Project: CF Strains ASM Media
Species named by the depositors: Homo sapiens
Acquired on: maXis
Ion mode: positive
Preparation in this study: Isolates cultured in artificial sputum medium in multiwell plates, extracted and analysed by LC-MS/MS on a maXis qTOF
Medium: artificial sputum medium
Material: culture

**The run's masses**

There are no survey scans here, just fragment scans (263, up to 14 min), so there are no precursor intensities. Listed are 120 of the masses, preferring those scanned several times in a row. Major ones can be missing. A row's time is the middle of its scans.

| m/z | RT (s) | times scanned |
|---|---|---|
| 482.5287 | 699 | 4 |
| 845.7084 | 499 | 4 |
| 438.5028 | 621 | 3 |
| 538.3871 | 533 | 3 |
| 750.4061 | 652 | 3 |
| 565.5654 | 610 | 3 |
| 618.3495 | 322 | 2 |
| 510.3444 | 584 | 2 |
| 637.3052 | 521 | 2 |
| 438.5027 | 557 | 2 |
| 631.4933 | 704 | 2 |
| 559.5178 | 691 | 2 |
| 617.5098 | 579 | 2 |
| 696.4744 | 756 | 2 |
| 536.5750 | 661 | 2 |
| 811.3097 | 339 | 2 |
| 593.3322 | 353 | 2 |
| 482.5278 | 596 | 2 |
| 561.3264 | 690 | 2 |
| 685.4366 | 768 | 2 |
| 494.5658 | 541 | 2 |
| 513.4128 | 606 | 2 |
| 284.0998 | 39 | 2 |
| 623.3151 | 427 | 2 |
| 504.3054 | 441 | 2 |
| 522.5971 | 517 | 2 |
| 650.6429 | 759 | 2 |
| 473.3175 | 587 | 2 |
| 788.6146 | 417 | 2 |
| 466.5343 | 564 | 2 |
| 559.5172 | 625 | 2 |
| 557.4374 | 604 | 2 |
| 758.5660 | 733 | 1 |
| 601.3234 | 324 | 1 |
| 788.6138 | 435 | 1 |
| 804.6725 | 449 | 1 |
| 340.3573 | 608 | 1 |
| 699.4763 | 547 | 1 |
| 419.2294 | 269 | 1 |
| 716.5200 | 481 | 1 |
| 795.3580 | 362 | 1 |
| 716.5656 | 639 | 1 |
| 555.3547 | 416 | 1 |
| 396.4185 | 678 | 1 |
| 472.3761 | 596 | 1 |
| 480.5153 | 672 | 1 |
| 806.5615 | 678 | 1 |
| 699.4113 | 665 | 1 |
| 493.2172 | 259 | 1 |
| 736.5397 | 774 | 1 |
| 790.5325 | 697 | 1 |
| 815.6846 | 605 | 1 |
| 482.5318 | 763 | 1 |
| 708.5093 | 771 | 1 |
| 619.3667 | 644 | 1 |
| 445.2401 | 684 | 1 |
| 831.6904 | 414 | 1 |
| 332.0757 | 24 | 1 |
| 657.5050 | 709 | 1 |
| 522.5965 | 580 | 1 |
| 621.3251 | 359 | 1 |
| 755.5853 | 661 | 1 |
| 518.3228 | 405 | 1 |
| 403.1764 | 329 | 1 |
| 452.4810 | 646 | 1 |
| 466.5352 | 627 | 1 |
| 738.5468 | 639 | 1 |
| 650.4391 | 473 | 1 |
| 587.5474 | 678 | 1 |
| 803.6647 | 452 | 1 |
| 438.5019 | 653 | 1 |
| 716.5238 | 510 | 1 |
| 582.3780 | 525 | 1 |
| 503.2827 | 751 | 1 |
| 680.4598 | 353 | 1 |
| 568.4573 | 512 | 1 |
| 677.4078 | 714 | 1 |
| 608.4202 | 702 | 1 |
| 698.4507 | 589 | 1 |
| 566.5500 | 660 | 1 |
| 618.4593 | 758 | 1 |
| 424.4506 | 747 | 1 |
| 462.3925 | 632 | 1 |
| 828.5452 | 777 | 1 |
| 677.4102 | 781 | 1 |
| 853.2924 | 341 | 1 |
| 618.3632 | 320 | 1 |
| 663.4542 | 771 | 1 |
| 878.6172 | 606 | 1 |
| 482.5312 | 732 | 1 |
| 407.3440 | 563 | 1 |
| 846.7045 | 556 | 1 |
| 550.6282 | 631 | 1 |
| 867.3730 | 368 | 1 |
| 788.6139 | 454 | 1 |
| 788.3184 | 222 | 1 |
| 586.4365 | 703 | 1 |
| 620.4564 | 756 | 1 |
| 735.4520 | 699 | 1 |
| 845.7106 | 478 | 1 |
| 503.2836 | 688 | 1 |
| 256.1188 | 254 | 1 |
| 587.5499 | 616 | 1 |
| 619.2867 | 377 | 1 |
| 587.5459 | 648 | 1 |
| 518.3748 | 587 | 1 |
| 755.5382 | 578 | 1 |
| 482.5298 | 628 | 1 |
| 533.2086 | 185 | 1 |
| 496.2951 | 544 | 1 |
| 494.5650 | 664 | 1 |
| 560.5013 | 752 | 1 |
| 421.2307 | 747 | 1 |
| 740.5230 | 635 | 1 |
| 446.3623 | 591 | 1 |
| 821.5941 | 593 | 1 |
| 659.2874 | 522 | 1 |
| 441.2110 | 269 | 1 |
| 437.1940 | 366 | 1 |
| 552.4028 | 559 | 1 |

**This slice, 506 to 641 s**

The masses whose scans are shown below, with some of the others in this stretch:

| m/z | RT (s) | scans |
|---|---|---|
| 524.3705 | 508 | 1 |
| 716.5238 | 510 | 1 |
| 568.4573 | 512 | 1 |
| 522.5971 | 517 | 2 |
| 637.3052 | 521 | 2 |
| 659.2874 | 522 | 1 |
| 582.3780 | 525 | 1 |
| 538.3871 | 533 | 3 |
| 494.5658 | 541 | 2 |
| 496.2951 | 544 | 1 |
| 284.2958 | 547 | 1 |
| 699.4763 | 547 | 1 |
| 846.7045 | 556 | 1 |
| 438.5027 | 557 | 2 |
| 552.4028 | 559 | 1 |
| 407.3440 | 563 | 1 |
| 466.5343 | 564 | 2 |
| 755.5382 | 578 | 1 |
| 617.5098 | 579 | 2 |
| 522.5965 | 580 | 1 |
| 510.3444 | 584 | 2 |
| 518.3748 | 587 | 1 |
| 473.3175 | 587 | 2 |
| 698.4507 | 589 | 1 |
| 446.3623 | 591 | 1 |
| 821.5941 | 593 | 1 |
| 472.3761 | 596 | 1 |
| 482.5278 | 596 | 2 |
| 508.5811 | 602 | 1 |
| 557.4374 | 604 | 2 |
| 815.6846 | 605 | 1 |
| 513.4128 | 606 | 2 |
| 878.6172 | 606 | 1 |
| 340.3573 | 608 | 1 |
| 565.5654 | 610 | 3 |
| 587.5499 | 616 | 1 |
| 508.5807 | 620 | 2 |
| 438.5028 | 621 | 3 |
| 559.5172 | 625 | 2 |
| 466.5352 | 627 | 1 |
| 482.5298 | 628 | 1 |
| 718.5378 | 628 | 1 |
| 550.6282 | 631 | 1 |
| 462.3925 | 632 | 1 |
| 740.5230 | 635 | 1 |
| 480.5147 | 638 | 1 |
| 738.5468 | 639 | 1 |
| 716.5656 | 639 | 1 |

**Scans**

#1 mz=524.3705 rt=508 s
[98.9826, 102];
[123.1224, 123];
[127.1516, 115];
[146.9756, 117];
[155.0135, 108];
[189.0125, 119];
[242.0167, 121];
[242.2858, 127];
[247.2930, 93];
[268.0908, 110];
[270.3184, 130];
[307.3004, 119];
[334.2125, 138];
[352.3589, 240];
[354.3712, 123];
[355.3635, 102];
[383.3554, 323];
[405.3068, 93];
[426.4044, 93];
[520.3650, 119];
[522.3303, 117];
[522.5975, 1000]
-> Assigned product ions: 383.3554 C24H47O3+, 352.3589 C23H46NO+. Level 3: LPE 21:0 | C26H54NO7P | [M+H]+.

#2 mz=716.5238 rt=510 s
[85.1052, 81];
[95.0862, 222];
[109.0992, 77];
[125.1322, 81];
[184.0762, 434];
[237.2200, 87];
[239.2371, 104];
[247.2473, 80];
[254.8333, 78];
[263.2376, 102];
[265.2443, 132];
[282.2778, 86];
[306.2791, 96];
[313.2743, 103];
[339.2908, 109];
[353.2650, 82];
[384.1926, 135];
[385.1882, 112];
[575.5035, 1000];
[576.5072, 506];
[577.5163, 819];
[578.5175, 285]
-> Assigned product ions: 577.5163 C37H69O4+, 576.5072 C33H71NO4P+, 575.5035 C37H67O4+, 339.2908 C21H39O3+, 184.0762 C12H10NO+, 95.0862 C7H11+. Composition C39H75NO8P+; not identified further. Confidence 0.98. Likely class: Glycerophospholipids.

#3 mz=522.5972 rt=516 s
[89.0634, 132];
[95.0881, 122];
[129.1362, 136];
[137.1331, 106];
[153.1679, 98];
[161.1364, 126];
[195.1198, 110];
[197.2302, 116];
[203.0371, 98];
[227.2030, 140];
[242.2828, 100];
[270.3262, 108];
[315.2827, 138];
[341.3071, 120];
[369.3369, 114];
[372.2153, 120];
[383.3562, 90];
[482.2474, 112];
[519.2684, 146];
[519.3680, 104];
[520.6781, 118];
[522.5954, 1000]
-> Ion formula probably C36H76N+. Some main peaks are unassigned, so the spectrum may be mixed.

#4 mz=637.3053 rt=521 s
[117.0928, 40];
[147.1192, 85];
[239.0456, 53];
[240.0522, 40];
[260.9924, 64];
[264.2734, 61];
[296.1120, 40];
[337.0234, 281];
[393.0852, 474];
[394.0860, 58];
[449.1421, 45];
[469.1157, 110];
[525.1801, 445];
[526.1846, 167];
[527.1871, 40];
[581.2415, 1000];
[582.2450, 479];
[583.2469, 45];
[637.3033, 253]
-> Assigned product ions: 581.2415 C29H43O8P2+, 525.1801 C25H35O8P2+, 469.1157 C21H27O8P2+, 393.0852 C15H23O8P2+. Ion formula probably C33H51O8P2+. Confidence 0.58.
Candidates for C33H50O8P2 [M+H]+, with the chance of each: CC(C)(C)c1ccc(OP2(=O)OCC3(CO2)COP(=O)(Oc2ccc(C(C)(C)C)cc2C(C)(C)C)OC3)c(C(C)(C)C)c1, p=47%; other, p=53%

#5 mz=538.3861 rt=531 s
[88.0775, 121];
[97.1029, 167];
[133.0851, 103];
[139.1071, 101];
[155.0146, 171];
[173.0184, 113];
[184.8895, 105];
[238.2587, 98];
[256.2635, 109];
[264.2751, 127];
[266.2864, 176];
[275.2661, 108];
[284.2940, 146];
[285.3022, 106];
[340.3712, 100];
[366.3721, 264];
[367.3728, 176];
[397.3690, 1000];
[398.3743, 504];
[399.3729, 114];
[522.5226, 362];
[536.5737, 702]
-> Fragments: 397.3690 C25H49O3+, 366.3721 C24H48NO+, 284.2940 C18H38NO+, 266.2864 C18H36N+. [M+H]+ of LPE 22:0, C27H56NO7P (rule-based lipid annotation).

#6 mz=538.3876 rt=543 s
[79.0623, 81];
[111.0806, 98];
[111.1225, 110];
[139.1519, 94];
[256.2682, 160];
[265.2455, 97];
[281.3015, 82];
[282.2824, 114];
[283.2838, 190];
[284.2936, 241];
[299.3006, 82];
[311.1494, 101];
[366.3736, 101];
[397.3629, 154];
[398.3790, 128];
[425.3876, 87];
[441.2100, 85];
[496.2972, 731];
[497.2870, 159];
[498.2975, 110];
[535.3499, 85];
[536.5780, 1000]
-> Ion formula probably C27H57NO7P+. Some main peaks are unassigned, so the spectrum may be mixed.

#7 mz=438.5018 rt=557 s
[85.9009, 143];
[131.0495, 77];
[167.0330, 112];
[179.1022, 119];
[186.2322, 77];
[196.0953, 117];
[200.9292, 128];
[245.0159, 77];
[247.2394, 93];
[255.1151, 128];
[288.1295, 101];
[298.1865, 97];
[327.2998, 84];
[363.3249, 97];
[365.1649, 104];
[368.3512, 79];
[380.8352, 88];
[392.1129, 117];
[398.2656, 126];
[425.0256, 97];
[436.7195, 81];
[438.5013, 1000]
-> Ion formula probably C30H64N+. This scan alone may not settle the call. Some main peaks are unassigned, so the spectrum may be mixed.

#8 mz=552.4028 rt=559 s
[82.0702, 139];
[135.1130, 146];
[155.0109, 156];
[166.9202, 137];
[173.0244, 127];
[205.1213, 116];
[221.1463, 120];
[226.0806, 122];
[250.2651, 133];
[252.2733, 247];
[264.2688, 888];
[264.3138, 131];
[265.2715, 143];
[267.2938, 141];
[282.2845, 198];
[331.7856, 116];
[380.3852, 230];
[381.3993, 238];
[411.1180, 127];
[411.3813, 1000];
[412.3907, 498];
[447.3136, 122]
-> Peaks explained: 411.3813 C26H51O3+, 264.2688 C18H34N+, 205.1213 C13H17O2+, 155.0109 C3H8O5P+. Fragments are those of a lysophosphatidylethanolamine. Mass fits LPE 23:0, C28H58NO7P, as [M+H]+. Branching and the place of the chain on the backbone are not determined.

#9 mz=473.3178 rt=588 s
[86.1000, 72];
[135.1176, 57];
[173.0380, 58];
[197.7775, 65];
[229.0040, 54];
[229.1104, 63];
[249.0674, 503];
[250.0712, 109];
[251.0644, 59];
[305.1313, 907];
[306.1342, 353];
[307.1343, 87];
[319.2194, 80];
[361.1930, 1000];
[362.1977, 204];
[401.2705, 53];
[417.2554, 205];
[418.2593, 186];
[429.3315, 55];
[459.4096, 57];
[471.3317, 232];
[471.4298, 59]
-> Fragments: 361.1930 C21H30O3P+, 305.1313 C17H22O3P+, 249.0674 C13H14O3P+. Ion C29H46O3P+, likely [M+H]+ of C29H45O3P; structure open. Confidence 0.89. Likely class: Benzene and substituted derivatives.
Candidates for C29H45O3P [M+H]+, with the chance of each: CC(C)(C)c1ccc(OP(C)(=O)Oc2ccc(C(C)(C)C)cc2C(C)(C)C)c(C(C)(C)C)c1, p=25%; bis(2,4-ditert-butylphenyl) methyl phosphite, COP(Oc1ccc(C(C)(C)C)cc1C(C)(C)C)Oc1ccc(C(C)(C)C)cc1C(C)(C)C, p=14%; Cc1cc(C(C)(C)C)c(OP(O)Oc2ccc(C(C)(C)C)cc2C(C)(C)C)c(C(C)(C)C)c1, p=11%; other, p=50%

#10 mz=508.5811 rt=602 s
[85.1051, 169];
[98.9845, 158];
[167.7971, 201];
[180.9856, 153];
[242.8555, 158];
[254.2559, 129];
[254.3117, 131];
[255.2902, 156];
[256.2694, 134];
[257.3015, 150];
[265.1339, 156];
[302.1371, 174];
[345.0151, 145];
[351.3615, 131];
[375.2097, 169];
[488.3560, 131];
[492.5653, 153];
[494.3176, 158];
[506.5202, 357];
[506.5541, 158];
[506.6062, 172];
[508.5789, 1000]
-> Ion formula probably C35H74N+. Some main peaks are unassigned, so the spectrum may be mixed.

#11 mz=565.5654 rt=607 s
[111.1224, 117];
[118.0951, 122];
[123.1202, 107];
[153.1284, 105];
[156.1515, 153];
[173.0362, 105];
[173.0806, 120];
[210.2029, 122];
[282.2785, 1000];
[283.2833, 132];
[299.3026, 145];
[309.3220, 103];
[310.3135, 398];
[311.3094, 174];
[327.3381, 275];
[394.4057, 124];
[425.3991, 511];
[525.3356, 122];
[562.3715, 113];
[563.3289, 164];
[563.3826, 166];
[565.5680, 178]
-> Composition C36H73N2O2+; not identified further. This scan alone may not settle the call.

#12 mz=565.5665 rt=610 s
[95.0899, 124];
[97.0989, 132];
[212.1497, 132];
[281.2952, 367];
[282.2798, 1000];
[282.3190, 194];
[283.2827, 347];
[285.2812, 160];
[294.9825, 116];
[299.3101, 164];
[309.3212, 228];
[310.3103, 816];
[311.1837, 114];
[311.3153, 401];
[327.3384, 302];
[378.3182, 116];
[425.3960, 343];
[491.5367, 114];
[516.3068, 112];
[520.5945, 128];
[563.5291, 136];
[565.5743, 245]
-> Fragment formulas: 327.3384 C20H43N2O+, 310.3103 C20H40NO+, 282.2798 C18H36NO+, 281.2952 C18H37N2+. Ion formula probably C36H73N2O2+.

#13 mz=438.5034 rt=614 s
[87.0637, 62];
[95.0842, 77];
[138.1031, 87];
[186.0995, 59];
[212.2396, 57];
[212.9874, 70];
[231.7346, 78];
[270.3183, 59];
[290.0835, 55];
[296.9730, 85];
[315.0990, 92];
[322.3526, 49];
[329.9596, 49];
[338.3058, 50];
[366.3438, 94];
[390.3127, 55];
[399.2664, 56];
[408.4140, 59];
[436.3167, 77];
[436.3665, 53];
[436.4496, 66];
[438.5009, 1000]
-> Ion formula probably C30H64N+.

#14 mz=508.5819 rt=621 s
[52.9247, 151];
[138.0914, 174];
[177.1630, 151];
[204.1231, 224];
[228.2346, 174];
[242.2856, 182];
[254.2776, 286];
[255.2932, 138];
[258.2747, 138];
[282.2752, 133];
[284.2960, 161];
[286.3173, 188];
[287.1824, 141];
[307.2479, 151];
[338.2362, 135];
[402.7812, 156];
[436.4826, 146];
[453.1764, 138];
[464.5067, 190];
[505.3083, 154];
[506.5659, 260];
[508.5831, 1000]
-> Ion formula probably C35H74N+. Some main peaks are unassigned, so the spectrum may be mixed.

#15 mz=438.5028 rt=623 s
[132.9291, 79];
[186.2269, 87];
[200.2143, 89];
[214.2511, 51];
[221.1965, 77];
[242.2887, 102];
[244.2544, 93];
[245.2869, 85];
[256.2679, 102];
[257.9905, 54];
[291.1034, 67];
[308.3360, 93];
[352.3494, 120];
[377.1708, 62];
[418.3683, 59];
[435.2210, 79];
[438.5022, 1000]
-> Ion formula probably C30H64N+. This scan alone may not settle the call.

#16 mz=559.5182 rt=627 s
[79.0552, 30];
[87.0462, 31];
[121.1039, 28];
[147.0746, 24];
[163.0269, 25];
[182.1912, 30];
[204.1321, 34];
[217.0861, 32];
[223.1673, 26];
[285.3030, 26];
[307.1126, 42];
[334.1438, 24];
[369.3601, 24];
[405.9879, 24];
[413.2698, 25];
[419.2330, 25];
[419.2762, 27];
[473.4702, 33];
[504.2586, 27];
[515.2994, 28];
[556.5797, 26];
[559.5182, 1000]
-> Ion formula probably C34H68N2NaO2+. This ion alone may not settle the call.

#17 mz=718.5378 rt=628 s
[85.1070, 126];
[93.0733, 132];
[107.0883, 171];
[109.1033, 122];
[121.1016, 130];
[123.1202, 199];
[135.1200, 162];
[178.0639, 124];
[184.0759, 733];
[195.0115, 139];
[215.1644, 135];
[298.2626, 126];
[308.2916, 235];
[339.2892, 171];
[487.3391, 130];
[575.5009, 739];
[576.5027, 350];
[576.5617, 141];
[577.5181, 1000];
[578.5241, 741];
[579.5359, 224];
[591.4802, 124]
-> Fragment formulas: 578.5241 C33H73NO4P+, 577.5181 C37H69O4+, 575.5009 C37H67O4+. Composition C39H77NO8P+; not identified further. Confidence 0.99. Likely class: Glycerophospholipids.

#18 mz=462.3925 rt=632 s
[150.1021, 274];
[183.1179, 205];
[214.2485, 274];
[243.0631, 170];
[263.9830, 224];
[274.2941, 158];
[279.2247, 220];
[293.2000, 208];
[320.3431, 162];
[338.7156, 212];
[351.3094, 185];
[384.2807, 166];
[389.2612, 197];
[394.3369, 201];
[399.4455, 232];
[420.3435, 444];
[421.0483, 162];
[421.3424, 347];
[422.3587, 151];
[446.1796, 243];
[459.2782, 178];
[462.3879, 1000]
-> Ion formula probably C27H53NNaO3+. This ion alone may not settle the call. Some main peaks are unassigned, so the spectrum may be mixed.

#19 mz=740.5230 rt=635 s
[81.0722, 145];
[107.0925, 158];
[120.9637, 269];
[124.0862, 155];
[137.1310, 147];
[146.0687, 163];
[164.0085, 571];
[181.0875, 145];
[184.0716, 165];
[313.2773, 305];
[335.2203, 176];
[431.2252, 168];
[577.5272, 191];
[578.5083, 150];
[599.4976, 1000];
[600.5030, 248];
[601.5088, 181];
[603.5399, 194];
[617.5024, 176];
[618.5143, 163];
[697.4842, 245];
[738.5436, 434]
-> Ion formula probably C41H75NO8P+.

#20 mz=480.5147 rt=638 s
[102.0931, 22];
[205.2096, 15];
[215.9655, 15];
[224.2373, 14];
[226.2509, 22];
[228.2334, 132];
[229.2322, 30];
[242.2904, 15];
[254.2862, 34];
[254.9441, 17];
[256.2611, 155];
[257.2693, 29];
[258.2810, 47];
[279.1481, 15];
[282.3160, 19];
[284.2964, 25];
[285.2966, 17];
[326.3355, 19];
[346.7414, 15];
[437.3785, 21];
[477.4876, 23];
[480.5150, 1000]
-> Ion formula probably C32H66NO+.

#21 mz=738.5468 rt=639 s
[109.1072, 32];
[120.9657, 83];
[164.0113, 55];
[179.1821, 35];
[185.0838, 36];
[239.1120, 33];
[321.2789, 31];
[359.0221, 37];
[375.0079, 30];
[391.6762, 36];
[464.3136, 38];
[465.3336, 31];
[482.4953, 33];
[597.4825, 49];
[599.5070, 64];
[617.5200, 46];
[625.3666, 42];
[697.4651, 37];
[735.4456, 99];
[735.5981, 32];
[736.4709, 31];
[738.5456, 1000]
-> Ion formula probably C40H77NNaO9+. This ion alone may not settle the call.

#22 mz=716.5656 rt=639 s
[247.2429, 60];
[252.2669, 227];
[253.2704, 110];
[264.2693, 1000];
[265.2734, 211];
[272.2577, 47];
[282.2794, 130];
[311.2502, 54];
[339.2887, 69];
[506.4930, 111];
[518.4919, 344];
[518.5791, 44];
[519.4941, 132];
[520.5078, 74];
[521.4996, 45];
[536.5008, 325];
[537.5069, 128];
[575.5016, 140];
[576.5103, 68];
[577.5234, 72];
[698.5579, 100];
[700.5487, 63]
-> Fragments: 518.4919 C34H64NO2+, 264.2693 C18H34N+. C40H77NO9, [M+H]+: HexCer 34:1;O3 or an isomer (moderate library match). Class: hexosylceramide.

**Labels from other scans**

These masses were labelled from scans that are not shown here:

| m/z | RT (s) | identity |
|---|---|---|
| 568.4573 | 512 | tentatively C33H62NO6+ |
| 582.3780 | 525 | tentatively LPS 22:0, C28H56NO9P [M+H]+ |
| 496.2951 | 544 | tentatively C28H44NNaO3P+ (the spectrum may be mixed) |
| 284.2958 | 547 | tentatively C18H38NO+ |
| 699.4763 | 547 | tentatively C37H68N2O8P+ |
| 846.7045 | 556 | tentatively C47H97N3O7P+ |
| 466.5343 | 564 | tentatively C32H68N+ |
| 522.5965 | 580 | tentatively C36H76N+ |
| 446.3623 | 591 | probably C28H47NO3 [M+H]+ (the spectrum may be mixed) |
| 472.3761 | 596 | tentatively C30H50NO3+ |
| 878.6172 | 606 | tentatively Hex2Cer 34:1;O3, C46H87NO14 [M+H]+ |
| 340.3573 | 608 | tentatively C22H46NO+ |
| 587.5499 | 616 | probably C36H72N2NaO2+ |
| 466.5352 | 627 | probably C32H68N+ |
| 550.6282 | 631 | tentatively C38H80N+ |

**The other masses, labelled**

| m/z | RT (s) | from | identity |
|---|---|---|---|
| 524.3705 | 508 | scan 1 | LPE 21:0, C26H54NO7P [M+H]+ |
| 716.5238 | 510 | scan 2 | C39H75NO8P+ |
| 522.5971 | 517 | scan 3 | tentatively C36H76N+ (the spectrum may be mixed) |
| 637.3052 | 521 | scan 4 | tentatively C33H51O8P2+ |
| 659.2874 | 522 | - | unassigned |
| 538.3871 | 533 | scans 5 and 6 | LPE 22:0, C27H56NO7P [M+H]+ |
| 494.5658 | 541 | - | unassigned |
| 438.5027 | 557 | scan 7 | tentatively C30H64N+ (the spectrum may be mixed) |
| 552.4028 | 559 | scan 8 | LPE 23:0, C28H58NO7P [M+H]+ |
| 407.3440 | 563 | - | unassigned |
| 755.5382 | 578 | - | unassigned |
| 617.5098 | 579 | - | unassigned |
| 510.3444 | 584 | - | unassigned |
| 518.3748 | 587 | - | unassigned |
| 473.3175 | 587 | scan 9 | probably C29H45O3P [M+H]+ |
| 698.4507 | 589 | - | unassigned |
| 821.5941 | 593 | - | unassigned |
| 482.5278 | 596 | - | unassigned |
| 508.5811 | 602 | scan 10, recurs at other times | tentatively C35H74N+ (the spectrum may be mixed) (perhaps background, or a peak's tail) |
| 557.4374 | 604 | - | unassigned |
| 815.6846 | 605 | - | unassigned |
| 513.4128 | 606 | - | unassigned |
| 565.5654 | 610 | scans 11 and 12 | probably C36H73N2O2+ |
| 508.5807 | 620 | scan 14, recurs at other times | tentatively C35H74N+ (the spectrum may be mixed) (perhaps background, or a peak's tail) |
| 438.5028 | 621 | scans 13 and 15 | tentatively C30H64N+ |
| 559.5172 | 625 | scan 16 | tentatively C34H68N2NaO2+ |
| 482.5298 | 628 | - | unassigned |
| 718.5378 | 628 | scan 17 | C39H77NO8P+ |
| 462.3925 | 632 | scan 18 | tentatively C27H53NNaO3+ (the spectrum may be mixed) |
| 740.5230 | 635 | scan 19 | tentatively C41H75NO8P+ |
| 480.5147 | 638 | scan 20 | tentatively C32H66NO+ |
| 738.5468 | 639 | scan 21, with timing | probably [M+Na]+ of the molecule that gives 716.5656 (tentatively HexCer 34:1;O3 or an isomer) |
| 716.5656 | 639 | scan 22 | tentatively HexCer 34:1;O3 or an isomer, C40H77NO9 [M+H]+ |

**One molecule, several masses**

- At 639 s, 2 masses probably come from one molecule, tentatively HexCer 34:1;O3 or an isomer (C40H77NO9): 716.5656 [M+H]+ and 738.5468 [M+Na]+.